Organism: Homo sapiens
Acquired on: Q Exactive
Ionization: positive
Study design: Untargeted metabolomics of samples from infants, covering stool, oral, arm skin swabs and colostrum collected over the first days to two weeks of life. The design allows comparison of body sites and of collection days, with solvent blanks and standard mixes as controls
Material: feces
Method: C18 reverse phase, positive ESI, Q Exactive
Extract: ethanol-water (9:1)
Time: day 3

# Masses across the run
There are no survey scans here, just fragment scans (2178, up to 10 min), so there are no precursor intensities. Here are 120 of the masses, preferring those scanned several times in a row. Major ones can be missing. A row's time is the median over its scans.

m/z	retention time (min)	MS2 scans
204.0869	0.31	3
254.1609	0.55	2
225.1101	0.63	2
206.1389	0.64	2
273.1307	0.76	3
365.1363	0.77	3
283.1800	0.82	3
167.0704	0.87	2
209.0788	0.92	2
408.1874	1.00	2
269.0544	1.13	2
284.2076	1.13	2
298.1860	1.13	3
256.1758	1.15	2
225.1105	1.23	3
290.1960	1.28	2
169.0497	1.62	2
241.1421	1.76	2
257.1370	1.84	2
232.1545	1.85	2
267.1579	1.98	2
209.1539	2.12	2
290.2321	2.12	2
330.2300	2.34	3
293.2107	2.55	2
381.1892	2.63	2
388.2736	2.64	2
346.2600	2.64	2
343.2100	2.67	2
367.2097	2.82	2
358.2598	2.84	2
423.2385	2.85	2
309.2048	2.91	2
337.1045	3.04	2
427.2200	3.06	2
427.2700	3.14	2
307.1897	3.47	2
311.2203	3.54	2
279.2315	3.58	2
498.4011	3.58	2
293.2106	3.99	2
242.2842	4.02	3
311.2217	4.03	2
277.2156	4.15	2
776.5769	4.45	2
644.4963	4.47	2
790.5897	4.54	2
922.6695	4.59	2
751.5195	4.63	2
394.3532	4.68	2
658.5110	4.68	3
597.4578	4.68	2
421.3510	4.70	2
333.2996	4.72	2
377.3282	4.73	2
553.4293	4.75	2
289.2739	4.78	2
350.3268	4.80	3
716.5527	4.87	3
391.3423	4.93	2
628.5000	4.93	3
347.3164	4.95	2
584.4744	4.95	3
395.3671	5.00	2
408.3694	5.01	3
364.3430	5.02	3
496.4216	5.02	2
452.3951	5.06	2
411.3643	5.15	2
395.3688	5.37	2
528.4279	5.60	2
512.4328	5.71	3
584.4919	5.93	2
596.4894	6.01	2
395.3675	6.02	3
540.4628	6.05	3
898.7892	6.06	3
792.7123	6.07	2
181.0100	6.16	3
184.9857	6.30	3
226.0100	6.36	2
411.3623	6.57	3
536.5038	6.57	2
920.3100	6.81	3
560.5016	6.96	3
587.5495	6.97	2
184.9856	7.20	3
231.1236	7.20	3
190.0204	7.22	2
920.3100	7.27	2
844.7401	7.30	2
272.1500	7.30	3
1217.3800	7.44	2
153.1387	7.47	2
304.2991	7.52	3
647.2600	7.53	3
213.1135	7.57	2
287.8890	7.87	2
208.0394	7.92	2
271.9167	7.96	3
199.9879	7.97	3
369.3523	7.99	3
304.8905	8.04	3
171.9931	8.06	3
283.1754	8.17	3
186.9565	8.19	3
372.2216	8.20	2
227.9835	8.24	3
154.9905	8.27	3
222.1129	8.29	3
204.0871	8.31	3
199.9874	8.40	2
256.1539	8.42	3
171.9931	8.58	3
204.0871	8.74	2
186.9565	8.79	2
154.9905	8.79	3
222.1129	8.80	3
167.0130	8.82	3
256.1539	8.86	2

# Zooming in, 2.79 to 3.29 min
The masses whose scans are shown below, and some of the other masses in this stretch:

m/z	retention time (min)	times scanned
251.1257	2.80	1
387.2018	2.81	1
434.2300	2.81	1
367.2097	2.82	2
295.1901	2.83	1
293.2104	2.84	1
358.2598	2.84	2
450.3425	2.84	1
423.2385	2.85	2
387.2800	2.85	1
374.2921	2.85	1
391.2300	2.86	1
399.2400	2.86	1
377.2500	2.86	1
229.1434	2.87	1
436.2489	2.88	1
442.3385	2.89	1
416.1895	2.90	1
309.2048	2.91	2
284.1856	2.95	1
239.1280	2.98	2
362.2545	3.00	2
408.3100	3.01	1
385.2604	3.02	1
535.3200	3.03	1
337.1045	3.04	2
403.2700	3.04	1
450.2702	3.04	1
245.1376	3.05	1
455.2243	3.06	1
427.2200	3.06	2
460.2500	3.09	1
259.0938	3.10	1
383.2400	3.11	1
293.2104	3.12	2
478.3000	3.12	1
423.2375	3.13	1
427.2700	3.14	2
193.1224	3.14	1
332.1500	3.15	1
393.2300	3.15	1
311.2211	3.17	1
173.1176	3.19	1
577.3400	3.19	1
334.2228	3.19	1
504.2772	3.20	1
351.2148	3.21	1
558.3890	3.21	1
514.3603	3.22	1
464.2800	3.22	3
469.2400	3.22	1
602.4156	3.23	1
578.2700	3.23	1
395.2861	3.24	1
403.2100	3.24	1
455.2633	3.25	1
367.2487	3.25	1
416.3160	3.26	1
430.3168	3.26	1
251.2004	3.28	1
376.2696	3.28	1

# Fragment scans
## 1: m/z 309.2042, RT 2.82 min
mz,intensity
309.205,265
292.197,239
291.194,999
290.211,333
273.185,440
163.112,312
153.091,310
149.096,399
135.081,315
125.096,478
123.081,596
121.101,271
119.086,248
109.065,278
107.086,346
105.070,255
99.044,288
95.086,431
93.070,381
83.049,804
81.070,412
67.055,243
Ion C18H29O4+, likely [M+H]+ of C18H28O4; structure open. (p = 0.80).
Assigned peaks:
m/z 67.055 C5H7+
m/z 81.070 C6H9+
m/z 83.049 C5H7O+
m/z 93.070 C7H9+
m/z 95.086 C7H11+
m/z 99.044 C5H7O2+
m/z 105.070 C8H9+
m/z 107.086 C8H11+
m/z 109.065 C7H9O+
m/z 119.086 C9H11+
m/z 121.101 C9H13+
m/z 123.081 C8H11O+
m/z 125.096 C8H13O+
m/z 135.081 C9H11O+
m/z 149.096 C10H13O+
m/z 153.091 C9H13O2+
m/z 163.112 C11H15O+
m/z 273.185 C18H25O2+ (loss of 2 H2O)
m/z 309.205 C18H29O4+ (precursor)

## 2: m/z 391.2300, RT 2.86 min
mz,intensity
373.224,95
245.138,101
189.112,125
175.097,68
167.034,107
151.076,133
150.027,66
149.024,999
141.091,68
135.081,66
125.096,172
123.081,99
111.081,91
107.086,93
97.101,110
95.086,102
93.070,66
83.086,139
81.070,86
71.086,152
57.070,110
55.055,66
Best ion formula, uncertain: C19H35O8+.
Assigned peaks:
m/z 55.055 C4H7+
m/z 57.070 C4H9+
m/z 71.086 C5H11+
m/z 81.070 C6H9+
m/z 83.086 C6H11+
m/z 93.070 C7H9+
m/z 95.086 C7H11+
m/z 97.101 C7H13+
m/z 107.086 C8H11+
m/z 111.081 C7H11O+
m/z 123.081 C8H11O+
m/z 125.096 C8H13O+
m/z 135.081 C9H11O+
m/z 141.091 C8H13O2+
m/z 149.024 C8H5O3+
m/z 151.076 C9H11O2+
m/z 167.034 C8H7O4+
m/z 175.097 C8H15O4+
m/z 189.112 C9H17O4+
m/z 245.138 C12H21O5+
m/z 373.224 C19H33O7+ (loss of H2O)

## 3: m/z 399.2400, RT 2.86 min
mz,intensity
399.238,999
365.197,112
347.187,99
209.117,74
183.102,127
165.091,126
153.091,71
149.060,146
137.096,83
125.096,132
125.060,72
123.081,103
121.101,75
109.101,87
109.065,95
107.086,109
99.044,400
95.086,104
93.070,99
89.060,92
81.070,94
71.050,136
Best ion formula, uncertain: C21H35O7+. A better scan would help confirm this. (p = 0.70).
Assigned peaks:
m/z 71.050 C4H7O+
m/z 81.070 C6H9+
m/z 89.060 C4H9O2+
m/z 93.070 C7H9+
m/z 95.086 C7H11+
m/z 99.044 C5H7O2+
m/z 107.086 C8H11+
m/z 109.065 C7H9O+
m/z 109.101 C8H13+
m/z 121.101 C9H13+
m/z 123.081 C8H11O+
m/z 125.060 C7H9O2+
m/z 125.096 C8H13O+
m/z 137.096 C9H13O+
m/z 149.060 C9H9O2+
m/z 153.091 C9H13O2+
m/z 165.091 C10H13O2+
m/z 183.102 C10H15O3+
m/z 209.117 C12H17O3+
m/z 347.187 C20H27O5+
m/z 365.197 C20H29O6+
m/z 399.238 C21H35O7+ (precursor)

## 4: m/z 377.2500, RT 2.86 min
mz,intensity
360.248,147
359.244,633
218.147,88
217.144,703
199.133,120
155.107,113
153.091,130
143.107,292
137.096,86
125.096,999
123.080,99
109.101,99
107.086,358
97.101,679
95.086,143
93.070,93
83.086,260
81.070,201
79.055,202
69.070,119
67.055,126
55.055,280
Fragments with one fitting formula: 109.101 C8H13+, 107.086 C8H11+, 97.101 C7H13+, 95.086 C7H11+, 93.070 C7H9+, 83.086 C6H11+, 81.070 C6H9+, 79.055 C6H7+, 69.070 C5H9+, 67.055 C5H7+, 55.055 C4H7+.

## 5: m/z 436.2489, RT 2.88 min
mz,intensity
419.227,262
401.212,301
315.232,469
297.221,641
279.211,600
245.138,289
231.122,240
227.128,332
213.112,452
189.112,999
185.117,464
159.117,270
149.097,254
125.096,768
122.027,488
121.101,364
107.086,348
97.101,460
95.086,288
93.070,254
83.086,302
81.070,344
Best ion formula, uncertain: C24H38NO4S+. A better scan would help confirm this. (p = 0.67).
Assigned peaks:
m/z 81.070 C6H9+
m/z 83.086 C6H11+
m/z 93.070 C7H9+
m/z 95.086 C7H11+
m/z 97.101 C7H13+
m/z 107.086 C8H11+
m/z 121.101 C9H13+
m/z 122.027 C3H8NO2S+
m/z 125.096 C8H13O+
m/z 149.097 C10H13O+
m/z 159.117 C12H15+
m/z 185.117 C10H17O3+
m/z 189.112 C9H17O4+
m/z 213.112 C11H17O4+
m/z 227.128 C12H19O4+
m/z 231.122 C15H19S+
m/z 279.211 C21H27+
m/z 297.221 C21H29O+
m/z 315.232 C21H31O2+
m/z 419.227 C24H35O4S+ (loss of NH3)
Possible structures for C24H37NO4S [M+H]+ (probability):
CC(=O)C1C(SCC(N)C(=O)O)CC2C3CC=C4CC(O)CCC4(C)C3CCC21C 0.34
something else 0.66

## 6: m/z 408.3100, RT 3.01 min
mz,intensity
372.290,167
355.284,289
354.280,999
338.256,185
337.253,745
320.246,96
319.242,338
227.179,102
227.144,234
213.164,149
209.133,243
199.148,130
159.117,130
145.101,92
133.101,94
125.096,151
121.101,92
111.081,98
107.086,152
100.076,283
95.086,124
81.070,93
Ion C24H42NO4+, likely [M+H]+ of C24H41NO4; structure open. (p = 0.89). Class: Steroids and steroid derivatives.
Assigned peaks:
m/z 81.070 C6H9+
m/z 95.086 C7H11+
m/z 100.076 C5H10NO+
m/z 107.086 C8H11+
m/z 111.081 C7H11O+
m/z 121.101 C9H13+
m/z 125.096 C8H13O+
m/z 133.101 C10H13+
m/z 145.101 C11H13+
m/z 159.117 C12H15+
m/z 199.148 C15H19+
m/z 209.133 C16H17+
m/z 213.164 C16H21+
m/z 319.242 C24H31+
m/z 337.253 C24H33O+
m/z 354.280 C24H36NO+ (loss of 3 H2O)
m/z 372.290 C24H38NO2+ (loss of 2 H2O)
Possible structures for C24H41NO4 [M+H]+ (probability):
CC(CCC(N)=O)C1CCC2C3C(O)CC4CC(O)CCC4(C)C3CC(O)C12C 0.45
CC(CCC(=O)O)C1CCC2C3C(O)CC4CC(N)CCC4(C)C3CC(O)C12C 0.05
something else 0.50

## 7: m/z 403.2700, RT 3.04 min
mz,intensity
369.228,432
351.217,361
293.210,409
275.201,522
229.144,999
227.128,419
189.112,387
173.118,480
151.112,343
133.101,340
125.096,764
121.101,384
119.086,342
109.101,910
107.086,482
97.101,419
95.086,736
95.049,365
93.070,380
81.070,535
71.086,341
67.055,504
Ion C21H39O7+, likely [M+H]+ of C21H38O7; structure open. (p = 0.76).
Assigned peaks:
m/z 67.055 C5H7+
m/z 71.086 C5H11+
m/z 81.070 C6H9+
m/z 93.070 C7H9+
m/z 95.049 C6H7O+
m/z 95.086 C7H11+
m/z 97.101 C7H13+
m/z 107.086 C8H11+
m/z 109.101 C8H13+
m/z 119.086 C9H11+
m/z 121.101 C9H13+
m/z 125.096 C8H13O+
m/z 133.101 C10H13+
m/z 151.112 C10H15O+
m/z 173.118 C9H17O3+
m/z 189.112 C9H17O4+
m/z 227.128 C12H19O4+
m/z 229.144 C12H21O4+
m/z 275.201 C18H27O2+
m/z 293.210 C18H29O3+
m/z 351.217 C20H31O5+
m/z 369.228 C20H33O6+

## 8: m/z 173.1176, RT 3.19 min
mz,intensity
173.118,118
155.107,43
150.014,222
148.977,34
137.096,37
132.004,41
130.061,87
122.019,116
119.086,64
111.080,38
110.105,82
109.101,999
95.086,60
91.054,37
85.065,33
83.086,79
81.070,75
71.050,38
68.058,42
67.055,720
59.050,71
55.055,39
The ion is C9H17O3+. (p = 1.00).
Assigned peaks:
m/z 59.050 C3H7O+
m/z 67.055 C5H7+
m/z 81.070 C6H9+ (loss of C3H8O3)
m/z 83.086 C6H11+ (loss of C3H6O3)
m/z 95.086 C7H11+ (loss of C2H6O3)
m/z 109.101 C8H13+ (loss of CH2O2 + H2O)
m/z 119.086 C9H11+ (loss of 3 H2O)
m/z 155.107 C9H15O2+ (loss of H2O)
m/z 173.118 C9H17O3+ (precursor)

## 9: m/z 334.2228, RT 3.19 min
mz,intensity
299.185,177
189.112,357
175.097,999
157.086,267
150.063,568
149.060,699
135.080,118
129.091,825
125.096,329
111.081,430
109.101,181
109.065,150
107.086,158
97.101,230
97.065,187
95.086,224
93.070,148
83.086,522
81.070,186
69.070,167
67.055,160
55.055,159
Ion C16H32NO6+, likely [M+NH4]+ of C16H28O6; structure open. (p = 0.96).
Assigned peaks:
m/z 55.055 C4H7+
m/z 67.055 C5H7+
m/z 69.070 C5H9+
m/z 81.070 C6H9+
m/z 83.086 C6H11+
m/z 93.070 C7H9+
m/z 95.086 C7H11+
m/z 97.065 C6H9O+
m/z 97.101 C7H13+
m/z 107.086 C8H11+
m/z 109.065 C7H9O+
m/z 109.101 C8H13+
m/z 111.081 C7H11O+
m/z 125.096 C8H13O+
m/z 129.091 C7H13O2+
m/z 135.080 C9H11O+
m/z 149.060 C9H9O2+
m/z 157.086 C8H13O3+
m/z 175.097 C8H15O4+
m/z 189.112 C9H17O4+
m/z 299.185 C16H27O5+ (loss of H2O + NH3)

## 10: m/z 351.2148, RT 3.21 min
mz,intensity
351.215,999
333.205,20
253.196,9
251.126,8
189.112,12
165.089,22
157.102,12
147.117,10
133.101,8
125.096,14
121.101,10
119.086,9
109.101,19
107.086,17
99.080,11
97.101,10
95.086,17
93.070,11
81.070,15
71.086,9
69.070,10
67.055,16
Ion C18H32NaO5+, likely [M+Na]+ of C18H32O5; structure open. Another ion of the same compound would help confirm this. (p = 0.75).
Assigned peaks:
m/z 67.055 C5H7+
m/z 69.070 C5H9+
m/z 71.086 C5H11+
m/z 81.070 C6H9+
m/z 93.070 C7H9+
m/z 95.086 C7H11+
m/z 97.101 C7H13+
m/z 99.080 C6H11O+
m/z 107.086 C8H11+
m/z 109.101 C8H13+
m/z 119.086 C9H11+
m/z 121.101 C9H13+
m/z 125.096 C8H13O+
m/z 133.101 C10H13+
m/z 147.117 C11H15+
m/z 157.102 C12H13+
m/z 165.089 C8H14NaO2+
m/z 189.112 C9H17O4+
m/z 251.126 C12H20NaO4+
m/z 333.205 C18H30NaO4+ (loss of H2O)
m/z 351.215 C18H32NaO5+ (precursor)

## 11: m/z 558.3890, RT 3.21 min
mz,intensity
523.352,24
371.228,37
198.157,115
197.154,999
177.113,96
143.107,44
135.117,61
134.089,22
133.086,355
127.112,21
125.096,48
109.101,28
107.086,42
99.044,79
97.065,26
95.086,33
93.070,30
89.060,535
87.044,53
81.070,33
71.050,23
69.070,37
Fragments with one fitting formula: 135.117 C10H15+, 89.060 C4H9O2+, 87.044 C4H7O2+.

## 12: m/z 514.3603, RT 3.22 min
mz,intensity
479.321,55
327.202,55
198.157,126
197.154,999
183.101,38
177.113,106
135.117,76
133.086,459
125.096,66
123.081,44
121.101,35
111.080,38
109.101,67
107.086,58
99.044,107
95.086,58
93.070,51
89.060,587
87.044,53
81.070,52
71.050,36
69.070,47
Ion C24H52NO10+, likely [M+NH4]+ of C24H48O10; structure open. (p = 0.87).
Assigned peaks:
m/z 69.070 C5H9+
m/z 81.070 C6H9+
m/z 87.044 C4H7O2+
m/z 89.060 C4H9O2+
m/z 93.070 C7H9+
m/z 95.086 C7H11+
m/z 99.044 C5H7O2+
m/z 107.086 C8H11+
m/z 109.101 C8H13+
m/z 123.081 C8H11O+
m/z 125.096 C8H13O+
m/z 133.086 C6H13O3+
m/z 135.117 C10H15+
m/z 177.113 C8H17O4+
m/z 197.154 C12H21O2+
m/z 327.202 C14H31O8+
m/z 479.321 C24H47O9+ (loss of H2O + NH3)

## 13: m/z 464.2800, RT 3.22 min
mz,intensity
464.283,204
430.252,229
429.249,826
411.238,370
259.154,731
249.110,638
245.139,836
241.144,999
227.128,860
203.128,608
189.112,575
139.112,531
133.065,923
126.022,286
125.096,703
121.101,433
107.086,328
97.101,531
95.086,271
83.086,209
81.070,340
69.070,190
Fragments with one fitting formula: 121.101 C9H13+, 107.086 C8H11+, 97.101 C7H13+, 95.086 C7H11+, 83.086 C6H11+, 81.070 C6H9+, 69.070 C5H9+.

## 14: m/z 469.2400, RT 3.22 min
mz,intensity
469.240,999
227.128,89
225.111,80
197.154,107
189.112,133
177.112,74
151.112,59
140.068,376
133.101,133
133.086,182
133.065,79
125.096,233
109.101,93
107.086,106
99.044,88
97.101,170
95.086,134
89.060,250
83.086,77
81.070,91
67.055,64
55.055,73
Ion C22H38NaO9+, likely [M+Na]+ of C22H38O9; structure open. A better scan would help confirm this. (p = 0.88).
Assigned peaks:
m/z 55.055 C4H7+
m/z 67.055 C5H7+
m/z 81.070 C6H9+
m/z 83.086 C6H11+
m/z 89.060 C4H9O2+
m/z 95.086 C7H11+
m/z 97.101 C7H13+
m/z 99.044 C5H7O2+
m/z 107.086 C8H11+
m/z 109.101 C8H13+
m/z 125.096 C8H13O+
m/z 133.065 C9H9O+
m/z 133.086 C6H13O3+
m/z 133.101 C10H13+
m/z 151.112 C10H15O+
m/z 177.112 C8H17O4+
m/z 189.112 C9H17O4+
m/z 197.154 C12H21O2+
m/z 225.111 C10H18NaO4+
m/z 227.128 C12H19O4+
m/z 469.240 C22H38NaO9+ (precursor)

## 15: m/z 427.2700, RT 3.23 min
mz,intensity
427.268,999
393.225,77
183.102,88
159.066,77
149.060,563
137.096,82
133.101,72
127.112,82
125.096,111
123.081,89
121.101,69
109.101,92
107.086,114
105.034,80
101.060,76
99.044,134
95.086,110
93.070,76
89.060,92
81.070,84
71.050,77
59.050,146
Best ion formula, uncertain: C23H39O7+. A better scan would help confirm this. (p = 0.52).
Assigned peaks:
m/z 59.050 C3H7O+
m/z 71.050 C4H7O+
m/z 81.070 C6H9+
m/z 89.060 C4H9O2+
m/z 93.070 C7H9+
m/z 95.086 C7H11+
m/z 99.044 C5H7O2+
m/z 101.060 C5H9O2+
m/z 105.034 C7H5O+
m/z 107.086 C8H11+
m/z 109.101 C8H13+
m/z 121.101 C9H13+
m/z 123.081 C8H11O+
m/z 125.096 C8H13O+
m/z 127.112 C8H15O+
m/z 133.101 C10H13+
m/z 137.096 C9H13O+
m/z 149.060 C9H9O2+
m/z 159.066 C7H11O4+
m/z 183.102 C10H15O3+
m/z 427.268 C23H39O7+ (precursor)

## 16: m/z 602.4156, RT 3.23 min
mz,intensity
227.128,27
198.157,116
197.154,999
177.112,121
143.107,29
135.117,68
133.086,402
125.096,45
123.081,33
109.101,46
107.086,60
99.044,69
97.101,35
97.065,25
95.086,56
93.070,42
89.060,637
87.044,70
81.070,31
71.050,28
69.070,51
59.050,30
Fragments with one fitting formula: 135.117 C10H15+, 107.086 C8H11+, 95.086 C7H11+, 89.060 C4H9O2+, 87.044 C4H7O2+, 69.070 C5H9+. Formula candidates: C30H62NNaO7P+, score 0.42.

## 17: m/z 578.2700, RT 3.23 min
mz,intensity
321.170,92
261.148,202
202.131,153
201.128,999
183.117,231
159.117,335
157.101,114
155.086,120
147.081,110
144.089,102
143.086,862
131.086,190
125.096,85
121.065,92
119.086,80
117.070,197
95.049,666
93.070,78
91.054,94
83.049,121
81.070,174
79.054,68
Fragments with one fitting formula: 159.117 C12H15+, 157.101 C12H13+, 155.086 C12H11+, 143.086 C11H11+, 131.086 C10H11+, 119.086 C9H11+, 117.070 C9H9+, 93.070 C7H9+, 91.054 C7H7+, 81.070 C6H9+, 79.054 C6H7+.

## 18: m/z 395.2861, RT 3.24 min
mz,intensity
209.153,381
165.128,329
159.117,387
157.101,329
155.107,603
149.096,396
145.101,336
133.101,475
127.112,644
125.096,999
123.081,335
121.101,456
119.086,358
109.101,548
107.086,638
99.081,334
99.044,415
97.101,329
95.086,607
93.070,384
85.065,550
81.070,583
Fragments with one fitting formula: 159.117 C12H15+, 157.101 C12H13+, 145.101 C11H13+, 133.101 C10H13+, 121.101 C9H13+, 119.086 C9H11+, 109.101 C8H13+, 107.086 C8H11+, 97.101 C7H13+, 95.086 C7H11+, 93.070 C7H9+, 81.070 C6H9+.

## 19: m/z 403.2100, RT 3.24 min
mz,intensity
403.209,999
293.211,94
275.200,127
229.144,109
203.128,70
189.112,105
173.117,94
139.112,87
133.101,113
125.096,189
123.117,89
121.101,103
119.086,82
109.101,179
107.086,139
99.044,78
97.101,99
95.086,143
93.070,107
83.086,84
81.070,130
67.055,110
Tentatively the lipid MG 18:5;O2 (C21H32O6, [M+Na]+). Another ion of the same compound would help confirm this. (p = 0.70).
Assigned peaks:
m/z 67.055 C5H7+
m/z 81.070 C6H9+
m/z 83.086 C6H11+
m/z 93.070 C7H9+
m/z 95.086 C7H11+
m/z 97.101 C7H13+
m/z 99.044 C5H7O2+
m/z 107.086 C8H11+
m/z 109.101 C8H13+
m/z 119.086 C9H11+
m/z 121.101 C9H13+
m/z 123.117 C9H15+
m/z 125.096 C8H13O+
m/z 133.101 C10H13+
m/z 139.112 C9H15O+
m/z 173.117 C9H17O3+
m/z 189.112 C9H17O4+
m/z 203.128 C10H19O4+
m/z 229.144 C12H21O4+
m/z 293.211 C18H29O3+
m/z 403.209 C21H32NaO6+ (precursor)

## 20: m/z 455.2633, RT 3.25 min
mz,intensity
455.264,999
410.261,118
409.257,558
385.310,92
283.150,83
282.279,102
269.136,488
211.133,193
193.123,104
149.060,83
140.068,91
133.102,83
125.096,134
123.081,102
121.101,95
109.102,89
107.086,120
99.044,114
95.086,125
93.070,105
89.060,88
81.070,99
Best ion formula, uncertain: C22H40NaO8+. Another ion of the same compound would help confirm this. (p = 0.61).
Assigned peaks:
m/z 81.070 C6H9+
m/z 89.060 C4H9O2+
m/z 93.070 C7H9+
m/z 95.086 C7H11+
m/z 99.044 C5H7O2+
m/z 107.086 C8H11+
m/z 109.102 C8H13+
m/z 121.101 C9H13+
m/z 123.081 C8H11O+
m/z 125.096 C8H13O+
m/z 133.102 C10H13+
m/z 149.060 C9H9O2+
m/z 193.123 C12H17O2+
m/z 211.133 C12H19O3+
m/z 269.136 C12H22NaO5+
m/z 409.257 C21H38NaO6+ (loss of CH2O2)
m/z 455.264 C22H40NaO8+ (precursor)

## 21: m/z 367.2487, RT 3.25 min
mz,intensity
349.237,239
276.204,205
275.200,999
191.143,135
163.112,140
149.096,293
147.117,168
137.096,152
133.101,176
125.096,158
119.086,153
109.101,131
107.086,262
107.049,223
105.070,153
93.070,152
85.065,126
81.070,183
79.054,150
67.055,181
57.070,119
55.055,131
The ion is C21H35O5+. (p = 1.00).
Assigned peaks:
m/z 55.055 C4H7+
m/z 57.070 C4H9+
m/z 67.055 C5H7+
m/z 79.054 C6H7+
m/z 81.070 C6H9+
m/z 85.065 C5H9O+
m/z 93.070 C7H9+
m/z 105.070 C8H9+
m/z 107.049 C7H7O+
m/z 107.086 C8H11+
m/z 109.101 C8H13+
m/z 119.086 C9H11+
m/z 125.096 C8H13O+
m/z 133.101 C10H13+
m/z 137.096 C9H13O+
m/z 147.117 C11H15+
m/z 149.096 C10H13O+
m/z 163.112 C11H15O+
m/z 191.143 C13H19O+
m/z 275.200 C18H27O2+ (loss of C3H8O3)
m/z 349.237 C21H33O4+ (loss of H2O)

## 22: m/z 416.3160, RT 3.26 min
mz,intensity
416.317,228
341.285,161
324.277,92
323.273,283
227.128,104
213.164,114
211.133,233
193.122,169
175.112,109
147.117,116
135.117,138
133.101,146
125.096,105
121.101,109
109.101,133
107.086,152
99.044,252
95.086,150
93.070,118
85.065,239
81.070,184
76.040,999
The ion is C26H42NO3+. (p = 1.00). Class: Steroids and steroid derivatives.
Assigned peaks:
m/z 76.040 C2H6NO2+
m/z 81.070 C6H9+
m/z 85.065 C5H9O+
m/z 93.070 C7H9+
m/z 95.086 C7H11+
m/z 99.044 C5H7O2+
m/z 107.086 C8H11+
m/z 109.101 C8H13+
m/z 121.101 C9H13+
m/z 125.096 C8H13O+
m/z 133.101 C10H13+
m/z 135.117 C10H15+
m/z 147.117 C11H15+
m/z 175.112 C12H15O+
m/z 193.122 C12H17O2+
m/z 211.133 C12H19O3+
m/z 213.164 C16H21+
m/z 323.273 C24H35+ (loss of C2H7NO3)
m/z 341.285 C24H37O+ (loss of C2H5NO2)
m/z 416.317 C26H42NO3+ (precursor)

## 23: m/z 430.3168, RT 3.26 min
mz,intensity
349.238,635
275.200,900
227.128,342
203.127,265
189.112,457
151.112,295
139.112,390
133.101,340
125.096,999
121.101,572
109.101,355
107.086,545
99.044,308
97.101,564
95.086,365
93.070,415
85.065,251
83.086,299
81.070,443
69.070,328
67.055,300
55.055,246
Best ion formula, uncertain: C23H44NO6+. (p = 0.76).
Assigned peaks:
m/z 55.055 C4H7+
m/z 67.055 C5H7+
m/z 69.070 C5H9+
m/z 81.070 C6H9+
m/z 83.086 C6H11+
m/z 85.065 C5H9O+
m/z 93.070 C7H9+
m/z 95.086 C7H11+
m/z 97.101 C7H13+
m/z 99.044 C5H7O2+
m/z 107.086 C8H11+
m/z 109.101 C8H13+
m/z 121.101 C9H13+
m/z 125.096 C8H13O+
m/z 133.101 C10H13+
m/z 139.112 C9H15O+
m/z 151.112 C10H15O+
m/z 189.112 C9H17O4+
m/z 203.127 C10H19O4+
m/z 227.128 C12H19O4+
m/z 349.238 C21H33O4+

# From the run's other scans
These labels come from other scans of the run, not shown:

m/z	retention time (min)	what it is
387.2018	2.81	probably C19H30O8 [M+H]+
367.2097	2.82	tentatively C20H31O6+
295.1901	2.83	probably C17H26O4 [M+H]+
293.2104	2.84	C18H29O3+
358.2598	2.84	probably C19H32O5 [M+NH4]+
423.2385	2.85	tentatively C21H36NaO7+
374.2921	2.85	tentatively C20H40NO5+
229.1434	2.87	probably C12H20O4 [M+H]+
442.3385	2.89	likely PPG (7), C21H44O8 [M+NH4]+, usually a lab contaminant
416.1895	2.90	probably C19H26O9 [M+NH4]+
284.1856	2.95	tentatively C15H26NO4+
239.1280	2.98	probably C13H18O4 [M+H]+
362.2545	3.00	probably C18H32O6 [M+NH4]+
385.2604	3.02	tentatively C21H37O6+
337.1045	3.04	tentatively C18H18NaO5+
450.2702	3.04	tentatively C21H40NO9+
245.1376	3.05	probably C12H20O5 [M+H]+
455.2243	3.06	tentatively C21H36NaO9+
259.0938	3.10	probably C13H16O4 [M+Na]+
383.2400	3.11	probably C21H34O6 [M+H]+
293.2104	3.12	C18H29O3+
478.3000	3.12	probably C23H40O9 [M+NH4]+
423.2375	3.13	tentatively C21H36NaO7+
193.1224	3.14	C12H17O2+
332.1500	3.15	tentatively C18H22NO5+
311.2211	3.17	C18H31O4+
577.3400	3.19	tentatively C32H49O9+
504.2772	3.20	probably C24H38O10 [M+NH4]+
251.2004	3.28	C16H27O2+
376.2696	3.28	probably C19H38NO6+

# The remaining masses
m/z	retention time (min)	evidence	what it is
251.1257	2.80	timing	probably [M+Na]+ of the molecule that gives 229.1434 (C12H20O4)
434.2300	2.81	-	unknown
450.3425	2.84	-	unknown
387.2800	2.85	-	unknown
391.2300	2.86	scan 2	tentatively C19H35O8+
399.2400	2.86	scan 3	tentatively C21H35O7+
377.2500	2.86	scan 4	unknown
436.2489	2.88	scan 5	tentatively C24H38NO4S+
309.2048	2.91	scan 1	probably C18H28O4 [M+H]+
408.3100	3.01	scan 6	probably C24H41NO4 [M+H]+
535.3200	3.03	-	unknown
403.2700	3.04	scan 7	probably C21H38O7 [M+H]+
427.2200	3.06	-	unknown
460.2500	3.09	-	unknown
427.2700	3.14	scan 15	tentatively C23H39O7+
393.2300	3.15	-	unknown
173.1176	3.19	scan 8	C9H17O3+
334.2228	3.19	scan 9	probably C16H28O6 [M+NH4]+
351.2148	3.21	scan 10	probably C18H32O5 [M+Na]+
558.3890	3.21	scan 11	unknown
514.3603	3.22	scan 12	probably C24H48O10 [M+NH4]+
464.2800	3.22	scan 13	unknown
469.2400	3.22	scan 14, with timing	probably C22H38O9 [M+Na]+, though it may just be [M+H-H2O]+ of the molecule that gives 504.2772 (C24H38O10)
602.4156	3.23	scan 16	unknown
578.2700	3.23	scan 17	unknown
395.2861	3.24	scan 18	unknown
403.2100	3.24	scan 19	tentatively MG 18:5;O2, C21H32O6 [M+Na]+
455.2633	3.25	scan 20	tentatively C22H40NaO8+
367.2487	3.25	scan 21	C21H35O5+
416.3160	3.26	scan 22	C26H42NO3+
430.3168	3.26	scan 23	tentatively C23H44NO6+

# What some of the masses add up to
- At 2.87 min, 2 masses probably come from one molecule, C12H20O4: 229.1434 [M+H]+ and 251.1257 [M+Na]+.